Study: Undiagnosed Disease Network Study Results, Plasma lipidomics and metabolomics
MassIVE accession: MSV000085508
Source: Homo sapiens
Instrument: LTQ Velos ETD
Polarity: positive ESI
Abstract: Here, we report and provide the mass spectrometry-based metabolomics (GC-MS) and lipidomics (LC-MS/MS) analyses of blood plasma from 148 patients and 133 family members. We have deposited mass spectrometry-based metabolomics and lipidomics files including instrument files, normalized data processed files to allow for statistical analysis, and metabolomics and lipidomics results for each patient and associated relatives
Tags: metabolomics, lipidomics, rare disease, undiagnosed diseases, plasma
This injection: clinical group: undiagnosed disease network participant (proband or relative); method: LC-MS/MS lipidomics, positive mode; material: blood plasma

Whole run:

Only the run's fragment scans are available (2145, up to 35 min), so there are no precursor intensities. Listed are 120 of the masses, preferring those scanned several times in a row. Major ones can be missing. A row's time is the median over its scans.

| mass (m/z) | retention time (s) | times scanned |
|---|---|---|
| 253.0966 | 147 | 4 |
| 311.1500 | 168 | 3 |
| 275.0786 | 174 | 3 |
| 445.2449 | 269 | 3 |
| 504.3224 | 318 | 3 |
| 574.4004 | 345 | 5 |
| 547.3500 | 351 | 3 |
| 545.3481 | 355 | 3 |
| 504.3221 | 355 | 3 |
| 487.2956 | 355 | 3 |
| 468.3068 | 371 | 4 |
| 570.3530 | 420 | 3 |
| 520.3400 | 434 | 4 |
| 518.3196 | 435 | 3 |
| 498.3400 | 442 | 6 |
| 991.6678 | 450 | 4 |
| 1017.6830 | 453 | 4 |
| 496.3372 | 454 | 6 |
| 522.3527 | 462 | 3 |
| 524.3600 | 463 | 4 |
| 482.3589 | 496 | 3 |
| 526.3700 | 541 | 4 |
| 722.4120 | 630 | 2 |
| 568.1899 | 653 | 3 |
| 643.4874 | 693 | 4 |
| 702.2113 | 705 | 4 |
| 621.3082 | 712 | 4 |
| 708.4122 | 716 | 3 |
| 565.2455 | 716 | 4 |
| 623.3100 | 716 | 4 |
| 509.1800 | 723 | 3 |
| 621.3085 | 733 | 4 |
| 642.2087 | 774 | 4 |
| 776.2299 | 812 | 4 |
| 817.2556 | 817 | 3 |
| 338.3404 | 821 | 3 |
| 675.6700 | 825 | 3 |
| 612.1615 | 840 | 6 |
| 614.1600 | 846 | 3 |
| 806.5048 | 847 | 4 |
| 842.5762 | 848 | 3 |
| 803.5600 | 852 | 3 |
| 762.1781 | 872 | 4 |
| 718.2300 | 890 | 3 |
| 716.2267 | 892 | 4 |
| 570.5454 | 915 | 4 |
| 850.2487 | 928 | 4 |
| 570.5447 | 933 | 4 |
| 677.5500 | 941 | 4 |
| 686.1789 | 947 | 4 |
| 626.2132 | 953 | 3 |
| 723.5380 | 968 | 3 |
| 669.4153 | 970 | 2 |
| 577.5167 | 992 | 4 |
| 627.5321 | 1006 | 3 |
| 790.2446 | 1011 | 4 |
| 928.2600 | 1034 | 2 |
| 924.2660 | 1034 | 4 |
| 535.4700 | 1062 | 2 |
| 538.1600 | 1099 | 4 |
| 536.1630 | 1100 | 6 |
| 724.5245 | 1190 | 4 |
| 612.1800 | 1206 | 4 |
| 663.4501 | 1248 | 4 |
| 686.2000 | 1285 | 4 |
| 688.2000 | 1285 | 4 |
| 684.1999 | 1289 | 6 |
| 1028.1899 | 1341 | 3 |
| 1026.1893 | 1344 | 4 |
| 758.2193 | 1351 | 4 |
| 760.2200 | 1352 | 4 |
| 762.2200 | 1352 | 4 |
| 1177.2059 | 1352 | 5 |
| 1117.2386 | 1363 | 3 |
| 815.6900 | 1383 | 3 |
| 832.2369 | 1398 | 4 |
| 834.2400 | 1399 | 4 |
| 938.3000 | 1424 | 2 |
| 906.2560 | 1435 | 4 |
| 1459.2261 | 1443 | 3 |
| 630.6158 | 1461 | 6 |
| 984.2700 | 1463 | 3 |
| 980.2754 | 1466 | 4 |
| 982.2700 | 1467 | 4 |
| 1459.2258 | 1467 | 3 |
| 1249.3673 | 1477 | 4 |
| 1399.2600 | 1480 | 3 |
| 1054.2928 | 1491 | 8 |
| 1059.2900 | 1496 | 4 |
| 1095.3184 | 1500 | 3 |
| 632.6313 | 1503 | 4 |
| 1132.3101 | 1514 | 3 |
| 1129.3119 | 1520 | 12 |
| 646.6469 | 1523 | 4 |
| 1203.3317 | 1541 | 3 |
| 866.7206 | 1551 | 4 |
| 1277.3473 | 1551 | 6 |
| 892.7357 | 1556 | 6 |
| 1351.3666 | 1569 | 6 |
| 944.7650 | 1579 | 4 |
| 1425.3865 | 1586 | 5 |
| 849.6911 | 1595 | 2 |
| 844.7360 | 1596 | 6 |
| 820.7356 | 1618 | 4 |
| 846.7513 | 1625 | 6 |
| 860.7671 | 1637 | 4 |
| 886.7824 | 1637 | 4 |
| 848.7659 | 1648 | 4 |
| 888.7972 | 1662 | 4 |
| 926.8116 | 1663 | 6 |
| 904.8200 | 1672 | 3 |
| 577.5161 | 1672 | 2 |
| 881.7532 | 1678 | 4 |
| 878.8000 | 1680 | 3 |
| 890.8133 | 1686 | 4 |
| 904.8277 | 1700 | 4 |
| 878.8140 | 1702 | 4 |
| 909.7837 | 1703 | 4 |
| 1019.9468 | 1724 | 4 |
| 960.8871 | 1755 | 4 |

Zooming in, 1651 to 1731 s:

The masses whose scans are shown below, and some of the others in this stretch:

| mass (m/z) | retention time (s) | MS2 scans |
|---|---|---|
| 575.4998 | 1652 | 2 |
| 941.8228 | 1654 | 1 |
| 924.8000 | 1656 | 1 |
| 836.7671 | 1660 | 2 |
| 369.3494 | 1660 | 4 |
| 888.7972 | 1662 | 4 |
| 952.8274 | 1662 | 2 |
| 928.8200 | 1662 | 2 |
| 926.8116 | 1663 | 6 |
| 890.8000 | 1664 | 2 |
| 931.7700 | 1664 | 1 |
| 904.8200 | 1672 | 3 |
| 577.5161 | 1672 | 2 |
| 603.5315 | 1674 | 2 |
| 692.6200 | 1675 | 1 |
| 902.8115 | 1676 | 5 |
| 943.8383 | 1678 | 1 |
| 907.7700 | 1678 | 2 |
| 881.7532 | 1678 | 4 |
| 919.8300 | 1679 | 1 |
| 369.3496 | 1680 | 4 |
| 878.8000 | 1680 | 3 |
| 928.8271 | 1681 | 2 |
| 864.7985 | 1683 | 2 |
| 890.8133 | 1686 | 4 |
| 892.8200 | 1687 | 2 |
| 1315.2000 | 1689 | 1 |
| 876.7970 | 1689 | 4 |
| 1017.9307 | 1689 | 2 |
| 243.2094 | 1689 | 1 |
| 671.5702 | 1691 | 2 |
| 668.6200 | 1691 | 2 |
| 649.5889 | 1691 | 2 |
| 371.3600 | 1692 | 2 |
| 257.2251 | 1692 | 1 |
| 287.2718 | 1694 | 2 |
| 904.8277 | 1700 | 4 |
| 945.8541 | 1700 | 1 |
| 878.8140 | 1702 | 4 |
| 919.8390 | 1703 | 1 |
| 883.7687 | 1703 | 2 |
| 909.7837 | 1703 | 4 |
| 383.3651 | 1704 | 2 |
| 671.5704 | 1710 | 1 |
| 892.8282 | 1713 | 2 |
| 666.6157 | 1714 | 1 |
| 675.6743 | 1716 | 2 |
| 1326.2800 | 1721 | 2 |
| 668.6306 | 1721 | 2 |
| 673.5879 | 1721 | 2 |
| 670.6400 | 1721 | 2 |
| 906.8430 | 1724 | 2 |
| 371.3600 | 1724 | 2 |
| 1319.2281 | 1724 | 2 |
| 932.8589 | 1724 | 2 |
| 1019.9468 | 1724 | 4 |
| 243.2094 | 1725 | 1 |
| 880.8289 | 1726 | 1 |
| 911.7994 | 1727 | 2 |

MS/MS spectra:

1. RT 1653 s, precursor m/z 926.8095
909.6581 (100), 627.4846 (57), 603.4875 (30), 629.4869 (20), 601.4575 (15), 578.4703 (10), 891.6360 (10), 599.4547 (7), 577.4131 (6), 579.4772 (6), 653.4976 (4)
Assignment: Ion formula probably C59H106NO6+. What was isolated is the M+2 isotope of that ion.

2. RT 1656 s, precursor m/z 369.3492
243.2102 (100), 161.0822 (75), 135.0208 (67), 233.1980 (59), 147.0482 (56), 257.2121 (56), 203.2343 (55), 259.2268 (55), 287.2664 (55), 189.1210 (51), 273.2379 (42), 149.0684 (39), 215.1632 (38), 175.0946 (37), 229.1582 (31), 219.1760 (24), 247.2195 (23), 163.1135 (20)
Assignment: Ion formula C27H45+; adduct and structure open. This scan alone may not settle the call. Much of the strong signal is not assigned to this ion.

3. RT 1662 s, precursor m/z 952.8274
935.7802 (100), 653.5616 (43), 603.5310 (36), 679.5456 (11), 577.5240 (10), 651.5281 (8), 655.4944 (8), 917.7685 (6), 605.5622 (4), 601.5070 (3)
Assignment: Ion formula C61H110NO6+; adduct and structure open. This scan alone may not settle the call. Much of the strong signal is not assigned to this ion.

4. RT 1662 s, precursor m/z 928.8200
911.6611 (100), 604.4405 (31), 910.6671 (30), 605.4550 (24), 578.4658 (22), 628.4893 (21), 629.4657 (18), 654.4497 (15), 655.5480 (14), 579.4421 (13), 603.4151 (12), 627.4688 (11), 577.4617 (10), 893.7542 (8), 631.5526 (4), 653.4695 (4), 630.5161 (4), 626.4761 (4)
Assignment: Ion formula probably C59H108NO6+. What was isolated is the M+2 isotope of that ion.

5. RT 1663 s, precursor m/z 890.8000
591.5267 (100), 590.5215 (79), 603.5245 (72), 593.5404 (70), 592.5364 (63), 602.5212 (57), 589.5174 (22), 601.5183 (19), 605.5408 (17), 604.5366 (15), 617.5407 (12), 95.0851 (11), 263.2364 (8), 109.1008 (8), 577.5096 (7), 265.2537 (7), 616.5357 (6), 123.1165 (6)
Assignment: Ion formula C56H106NO6+; adduct and structure open. What was isolated is the M+2 isotope of that ion.

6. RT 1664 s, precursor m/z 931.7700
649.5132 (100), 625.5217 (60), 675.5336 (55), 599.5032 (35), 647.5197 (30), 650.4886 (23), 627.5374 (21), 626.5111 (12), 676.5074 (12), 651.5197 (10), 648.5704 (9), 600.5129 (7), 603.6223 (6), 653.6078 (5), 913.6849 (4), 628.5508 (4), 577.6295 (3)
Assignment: Ion formula probably C59H104NaO6+.
Assigned peaks:
- 649.5132 C41H70NaO4+
- 650.4886 C40H67NaO5+•
- 653.6078 C41H81O5+
- 675.5336 C43H72NaO4+

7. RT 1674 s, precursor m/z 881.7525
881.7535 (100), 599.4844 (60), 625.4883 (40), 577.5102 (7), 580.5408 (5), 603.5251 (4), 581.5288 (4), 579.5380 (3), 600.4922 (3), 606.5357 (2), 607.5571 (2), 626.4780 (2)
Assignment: Ion formula probably C55H102NaO6+. This scan alone may not settle the call.

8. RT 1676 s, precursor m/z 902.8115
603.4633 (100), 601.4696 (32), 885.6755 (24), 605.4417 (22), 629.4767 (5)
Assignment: Ion formula probably C57H108NO6+. Much of the strong signal is not assigned to this ion.

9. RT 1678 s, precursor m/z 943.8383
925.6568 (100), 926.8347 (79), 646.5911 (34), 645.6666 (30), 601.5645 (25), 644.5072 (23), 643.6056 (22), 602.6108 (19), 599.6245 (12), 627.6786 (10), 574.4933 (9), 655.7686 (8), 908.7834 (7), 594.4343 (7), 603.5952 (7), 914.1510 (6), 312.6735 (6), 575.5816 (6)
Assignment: Ion formula probably C59H111N2O6+. This ion alone may not settle the call.
Assigned peaks:
- 599.6245 C41H79N2+
- 601.5645 C39H73N2O2+
- 627.6786 C45H87+
- 645.6666 C43H85N2O+
- 646.5911 C42H78O4+•
- 926.8347 C59H110N2O5+•

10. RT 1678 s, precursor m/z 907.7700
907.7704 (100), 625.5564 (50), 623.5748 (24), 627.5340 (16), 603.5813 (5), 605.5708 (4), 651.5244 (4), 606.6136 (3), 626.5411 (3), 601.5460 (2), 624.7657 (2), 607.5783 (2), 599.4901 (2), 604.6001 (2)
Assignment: Ion C57H104NaO6+, likely [M+Na]+ of C57H104O6; structure open. Class: Glycerolipids. This scan alone may not settle the call.
Assigned peaks:
- 625.5564 C42H73O3+
- 907.7704 C57H104NaO6+ (precursor)

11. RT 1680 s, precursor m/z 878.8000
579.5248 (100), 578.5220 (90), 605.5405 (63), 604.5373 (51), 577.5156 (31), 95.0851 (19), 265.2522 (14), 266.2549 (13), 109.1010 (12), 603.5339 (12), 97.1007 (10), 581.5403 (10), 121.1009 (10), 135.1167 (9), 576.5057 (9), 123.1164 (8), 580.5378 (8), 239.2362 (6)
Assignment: Ion formula probably C55H106NO6+. What was isolated is the M+2 isotope of that ion.

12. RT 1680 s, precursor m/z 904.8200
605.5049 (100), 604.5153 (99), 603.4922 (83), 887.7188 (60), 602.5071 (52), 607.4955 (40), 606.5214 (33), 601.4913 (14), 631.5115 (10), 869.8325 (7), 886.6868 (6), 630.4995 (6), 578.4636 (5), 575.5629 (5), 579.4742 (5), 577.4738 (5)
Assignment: Ion formula C57H108NO6+; adduct and structure open. What was isolated is the M+2 isotope of that ion.

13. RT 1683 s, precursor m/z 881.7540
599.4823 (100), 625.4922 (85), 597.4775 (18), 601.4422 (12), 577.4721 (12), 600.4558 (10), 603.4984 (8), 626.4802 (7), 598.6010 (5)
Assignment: Ion formula probably C55H102NaO6+. This scan alone may not settle the call.

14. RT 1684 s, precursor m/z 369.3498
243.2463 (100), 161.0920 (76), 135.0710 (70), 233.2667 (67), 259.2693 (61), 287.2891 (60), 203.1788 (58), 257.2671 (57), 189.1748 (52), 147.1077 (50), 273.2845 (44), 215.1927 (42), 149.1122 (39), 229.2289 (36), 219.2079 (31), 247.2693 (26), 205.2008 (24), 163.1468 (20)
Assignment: Ion formula C27H45+; adduct and structure open. This scan alone may not settle the call. Much of the strong signal is not assigned to this ion.

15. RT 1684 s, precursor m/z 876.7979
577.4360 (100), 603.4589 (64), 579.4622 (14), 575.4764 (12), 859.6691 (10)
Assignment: Ion formula probably C55H106NO6+. This scan alone may not settle the call. Much of the strong signal is not assigned to this ion.

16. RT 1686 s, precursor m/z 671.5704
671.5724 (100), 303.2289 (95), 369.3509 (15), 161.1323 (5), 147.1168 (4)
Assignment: C45H76O2, [M+Na]+: CE 18:2 or an isomer (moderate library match). Compound class: cholesteryl ester.
Assigned peaks:
- 161.1323 C12H17+
- 303.2289 C18H32NaO2+
- 369.3509 C27H45+
- 671.5724 C45H76NaO2+ (precursor)

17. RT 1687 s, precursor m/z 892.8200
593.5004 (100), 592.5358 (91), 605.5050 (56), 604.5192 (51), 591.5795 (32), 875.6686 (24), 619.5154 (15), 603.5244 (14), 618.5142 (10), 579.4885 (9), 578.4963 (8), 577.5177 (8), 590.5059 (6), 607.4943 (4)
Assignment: Ion formula probably C56H108NO6+. What was isolated is the M+2 isotope of that ion.

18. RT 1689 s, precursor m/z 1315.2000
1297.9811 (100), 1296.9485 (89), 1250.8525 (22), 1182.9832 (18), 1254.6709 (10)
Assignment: Ion formula probably C90H156NO4+. This ion alone may not settle the call.

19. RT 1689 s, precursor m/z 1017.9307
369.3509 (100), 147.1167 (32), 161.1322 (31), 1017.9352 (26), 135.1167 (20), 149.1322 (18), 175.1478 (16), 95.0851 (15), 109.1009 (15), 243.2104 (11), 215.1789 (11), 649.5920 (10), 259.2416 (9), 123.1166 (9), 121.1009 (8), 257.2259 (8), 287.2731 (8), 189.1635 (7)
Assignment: Fragments with one fitting formula: 161.1322 C12H17+, 149.1322 C11H17+, 147.1167 C11H15+, 135.1167 C10H15+, 123.1166 C9H15+, 121.1009 C9H13+, 109.1009 C8H13+, 95.0851 C7H11+.

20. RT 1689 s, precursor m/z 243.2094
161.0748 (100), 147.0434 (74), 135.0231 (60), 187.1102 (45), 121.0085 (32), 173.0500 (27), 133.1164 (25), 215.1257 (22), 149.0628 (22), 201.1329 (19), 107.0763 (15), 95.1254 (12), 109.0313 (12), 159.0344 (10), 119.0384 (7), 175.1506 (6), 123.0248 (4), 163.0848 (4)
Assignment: Ion formula C18H27+; adduct and structure open. This scan alone may not settle the call. Much of the strong signal is not assigned to this ion.

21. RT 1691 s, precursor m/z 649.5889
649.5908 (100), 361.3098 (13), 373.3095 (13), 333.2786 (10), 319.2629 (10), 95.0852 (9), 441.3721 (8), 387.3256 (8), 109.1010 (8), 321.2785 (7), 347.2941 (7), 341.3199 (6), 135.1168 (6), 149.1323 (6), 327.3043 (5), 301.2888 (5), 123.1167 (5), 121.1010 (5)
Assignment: Comes out with scan 16, and the two masses fit one molecule, C45H76O2, as [M+Na]+ there and [M+H]+ here. A weak lead: CE 18:2, C45H76O2, [M+H]+.
Assigned peaks:
- 95.0852 C7H11+
- 109.1010 C8H13+
- 121.1010 C9H13+
- 123.1167 C9H15+
- 135.1168 C10H15+
- 149.1323 C11H17+
- 301.2888 C22H37+
- 319.2629 C21H35O2+
- 321.2785 C21H37O2+
- 327.3043 C24H39+
- 333.2786 C22H37O2+
- 341.3199 C25H41+
- 347.2941 C23H39O2+
- 361.3098 C24H41O2+
- 373.3095 C25H41O2+
- 387.3256 C26H43O2+
- 441.3721 C30H49O2+
- 649.5908 C45H77O2+ (precursor)

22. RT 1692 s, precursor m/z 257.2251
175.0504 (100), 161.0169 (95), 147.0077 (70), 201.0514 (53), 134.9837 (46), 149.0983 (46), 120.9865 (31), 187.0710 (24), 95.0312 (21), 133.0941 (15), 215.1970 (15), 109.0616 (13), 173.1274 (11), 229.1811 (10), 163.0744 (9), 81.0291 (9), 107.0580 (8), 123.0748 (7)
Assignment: Ion formula probably C19H29+. This scan alone may not settle the call. Much of the strong signal is not assigned to this ion.

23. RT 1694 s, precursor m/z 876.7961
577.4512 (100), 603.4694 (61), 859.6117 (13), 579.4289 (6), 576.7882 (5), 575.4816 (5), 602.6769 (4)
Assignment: Ion formula probably C55H106NO6+. This scan alone may not settle the call. Much of the strong signal is not assigned to this ion.

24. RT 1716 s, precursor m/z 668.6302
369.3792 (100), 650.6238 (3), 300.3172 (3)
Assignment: Ion formula probably C45H82NO2+. This scan alone may not settle the call. Much of the strong signal is not assigned to this ion.

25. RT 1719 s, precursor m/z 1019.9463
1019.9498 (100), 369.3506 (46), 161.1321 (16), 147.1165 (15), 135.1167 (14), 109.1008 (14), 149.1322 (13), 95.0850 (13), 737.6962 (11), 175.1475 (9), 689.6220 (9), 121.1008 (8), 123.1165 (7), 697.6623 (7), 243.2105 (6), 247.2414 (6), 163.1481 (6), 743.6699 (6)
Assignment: Ion C72H123O2+, likely [M+H]+ of C72H122O2; structure open. This scan alone may not settle the call.
Assigned peaks:
- 95.0850 C7H11+
- 109.1008 C8H13+
- 121.1008 C9H13+
- 123.1165 C9H15+
- 135.1167 C10H15+
- 147.1165 C11H15+
- 149.1322 C11H17+
- 161.1321 C12H17+
- 163.1481 C12H19+
- 175.1475 C13H19+
- 243.2105 C18H27+
- 247.2414 C18H31+
- 369.3506 C27H45+
- 689.6220 C48H81O2+
- 697.6623 C51H85+
- 737.6962 C54H89+
- 743.6699 C52H87O2+
- 1019.9498 C72H123O2+ (precursor)
Possible structures for C72H122O2 [M+H]+ (probability):
- CC(C)CCCC(C)C1CCC2C3CC=C4CC(CCCCCCCCC=CCCCCCCCC(=O)OC5CCC6(C)C(=CCC7C6CCC6(C)C(C(C)CCCC(C)C)CCC76)C5)CCC4(C)C3CCC12C (0.25)
- not listed (0.75)

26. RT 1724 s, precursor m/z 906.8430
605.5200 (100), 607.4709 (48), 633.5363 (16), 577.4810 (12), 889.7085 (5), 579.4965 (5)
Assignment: Ion formula probably C57H112NO6+. Much of the strong signal is not assigned to this ion.

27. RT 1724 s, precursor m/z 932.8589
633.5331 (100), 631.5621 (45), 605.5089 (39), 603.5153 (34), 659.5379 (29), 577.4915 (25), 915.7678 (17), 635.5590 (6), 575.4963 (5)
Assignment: Ion formula probably C59H114NO6+.
Assigned peaks:
- 631.5621 C41H75O4+
- 633.5331 C39H71NO5+•
- 635.5590 C40H75O5+

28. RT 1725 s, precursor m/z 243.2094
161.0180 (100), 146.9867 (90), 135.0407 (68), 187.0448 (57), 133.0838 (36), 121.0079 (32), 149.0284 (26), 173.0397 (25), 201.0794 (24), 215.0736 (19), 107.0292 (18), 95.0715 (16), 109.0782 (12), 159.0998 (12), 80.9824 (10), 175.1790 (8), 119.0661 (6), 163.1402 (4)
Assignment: Ion formula C18H27+; adduct and structure open. This scan alone may not settle the call. Much of the strong signal is not assigned to this ion.

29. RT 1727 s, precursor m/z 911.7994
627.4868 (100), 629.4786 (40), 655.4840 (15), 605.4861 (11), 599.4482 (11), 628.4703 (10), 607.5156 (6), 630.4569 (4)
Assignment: Ion formula C57H108NaO6+; adduct and structure open. This ion alone may not settle the call.

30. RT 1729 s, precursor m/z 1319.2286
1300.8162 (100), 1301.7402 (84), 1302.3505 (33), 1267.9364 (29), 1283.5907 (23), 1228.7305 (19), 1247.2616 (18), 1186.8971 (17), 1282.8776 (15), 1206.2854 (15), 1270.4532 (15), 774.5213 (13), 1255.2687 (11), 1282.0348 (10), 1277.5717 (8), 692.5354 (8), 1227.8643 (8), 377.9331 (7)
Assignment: Ion formula C90H160NO4+; adduct and structure open. This ion alone may not settle the call.

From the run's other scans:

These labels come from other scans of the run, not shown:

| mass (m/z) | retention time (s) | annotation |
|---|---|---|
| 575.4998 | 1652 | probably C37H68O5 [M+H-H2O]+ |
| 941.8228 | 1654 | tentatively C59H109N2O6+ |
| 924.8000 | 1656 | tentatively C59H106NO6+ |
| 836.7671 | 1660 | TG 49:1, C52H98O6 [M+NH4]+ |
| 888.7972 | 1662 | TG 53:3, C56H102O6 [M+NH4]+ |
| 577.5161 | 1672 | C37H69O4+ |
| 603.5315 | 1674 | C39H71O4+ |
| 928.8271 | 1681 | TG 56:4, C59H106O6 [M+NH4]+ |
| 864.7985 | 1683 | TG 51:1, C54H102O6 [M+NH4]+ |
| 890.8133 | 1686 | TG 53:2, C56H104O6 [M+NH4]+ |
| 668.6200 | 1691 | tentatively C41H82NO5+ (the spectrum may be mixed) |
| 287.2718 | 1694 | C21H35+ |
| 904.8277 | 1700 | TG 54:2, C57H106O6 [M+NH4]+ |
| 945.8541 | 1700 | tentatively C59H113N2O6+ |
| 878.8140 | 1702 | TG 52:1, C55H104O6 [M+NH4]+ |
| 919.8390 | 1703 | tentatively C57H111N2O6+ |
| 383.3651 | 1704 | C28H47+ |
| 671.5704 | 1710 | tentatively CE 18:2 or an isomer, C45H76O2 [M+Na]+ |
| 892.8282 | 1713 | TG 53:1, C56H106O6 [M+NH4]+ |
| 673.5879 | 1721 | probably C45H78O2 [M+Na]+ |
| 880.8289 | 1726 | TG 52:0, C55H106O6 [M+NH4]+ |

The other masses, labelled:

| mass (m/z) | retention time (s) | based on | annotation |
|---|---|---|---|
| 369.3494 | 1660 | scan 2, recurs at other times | probably C27H45+ (the spectrum may be mixed) (perhaps background, or a peak's tail) |
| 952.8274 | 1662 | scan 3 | probably C61H110NO6+ (the spectrum may be mixed) |
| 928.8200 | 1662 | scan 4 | perhaps an isotope peak of C59H108NO6+ |
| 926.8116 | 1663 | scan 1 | perhaps an isotope peak of C59H106NO6+ |
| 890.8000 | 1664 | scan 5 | perhaps an isotope peak of C56H106NO6+ |
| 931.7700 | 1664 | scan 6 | tentatively C59H104NaO6+ |
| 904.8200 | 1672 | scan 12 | perhaps an isotope peak of C57H108NO6+ |
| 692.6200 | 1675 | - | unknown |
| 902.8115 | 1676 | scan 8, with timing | probably [M+NH4]+ of the molecule that gives 907.7700 (C57H104O6) |
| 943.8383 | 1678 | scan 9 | tentatively C59H111N2O6+ |
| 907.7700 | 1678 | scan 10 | probably C57H104O6 [M+Na]+ |
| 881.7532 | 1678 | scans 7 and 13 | tentatively C55H102NaO6+ |
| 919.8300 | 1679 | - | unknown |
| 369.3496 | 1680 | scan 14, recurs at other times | probably C27H45+ (the spectrum may be mixed) (perhaps background, or a peak's tail) |
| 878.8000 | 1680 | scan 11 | perhaps an isotope peak of C55H106NO6+ |
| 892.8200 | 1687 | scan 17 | perhaps an isotope peak of C56H108NO6+ |
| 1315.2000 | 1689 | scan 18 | tentatively C90H156NO4+ |
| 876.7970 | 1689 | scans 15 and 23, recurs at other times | tentatively C55H106NO6+ (the spectrum may be mixed) (perhaps background, or a peak's tail) |
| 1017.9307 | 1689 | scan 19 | unknown |
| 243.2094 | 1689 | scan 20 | probably C18H27+ (the spectrum may be mixed) |
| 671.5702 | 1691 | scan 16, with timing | probably [M+Na]+ of the molecule that gives 649.5889 (tentatively CE 18:2) |
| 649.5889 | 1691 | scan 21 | tentatively CE 18:2, C45H76O2 [M+H]+ |
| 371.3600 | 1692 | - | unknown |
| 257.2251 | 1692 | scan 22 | tentatively C19H29+ (the spectrum may be mixed) |
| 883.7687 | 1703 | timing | probably [M+Na]+ of the molecule that gives 878.8140 (TG 52:1) |
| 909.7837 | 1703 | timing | probably [M+Na]+ of the molecule that gives 904.8277 (TG 54:2) |
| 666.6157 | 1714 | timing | probably [M+NH4]+ of the molecule that gives 671.5704 (tentatively CE 18:2 or an isomer) |
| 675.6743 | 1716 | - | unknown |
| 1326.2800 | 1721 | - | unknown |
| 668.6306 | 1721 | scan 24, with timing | probably [M+NH4]+ of the molecule that gives 673.5879 (C45H78O2) |
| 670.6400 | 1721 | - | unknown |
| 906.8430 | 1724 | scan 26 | tentatively C57H112NO6+ (the spectrum may be mixed) |
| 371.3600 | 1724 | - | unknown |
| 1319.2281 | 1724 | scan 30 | probably C90H160NO4+ |
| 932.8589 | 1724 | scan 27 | tentatively C59H114NO6+ |
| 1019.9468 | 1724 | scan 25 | probably C72H122O2 [M+H]+ |
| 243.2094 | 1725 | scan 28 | probably C18H27+ (the spectrum may be mixed) |
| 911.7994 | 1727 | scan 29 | probably C57H108NaO6+ |

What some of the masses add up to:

- At 1678 s, 2 masses probably come from one molecule, C57H104O6: 907.7700 [M+Na]+ and 902.8115 [M+NH4]+.
- At 1691 s, 2 masses probably come from one molecule, tentatively CE 18:2 (C45H76O2): 649.5889 [M+H]+ and 671.5702 [M+Na]+.
- At 1700 s, 2 masses probably come from one molecule, TG 54:2 (C57H106O6): 904.8277 [M+NH4]+ and 909.7837 [M+Na]+.
- At 1702 s, 2 masses probably come from one molecule, TG 52:1 (C55H104O6): 878.8140 [M+NH4]+ and 883.7687 [M+Na]+.
- At 1710 s, 2 masses probably come from one molecule, tentatively CE 18:2 or an isomer (C45H76O2): 671.5704 [M+Na]+ and 666.6157 [M+NH4]+.
- At 1721 s, 2 masses probably come from one molecule, C45H78O2: 673.5879 [M+Na]+ and 668.6306 [M+NH4]+.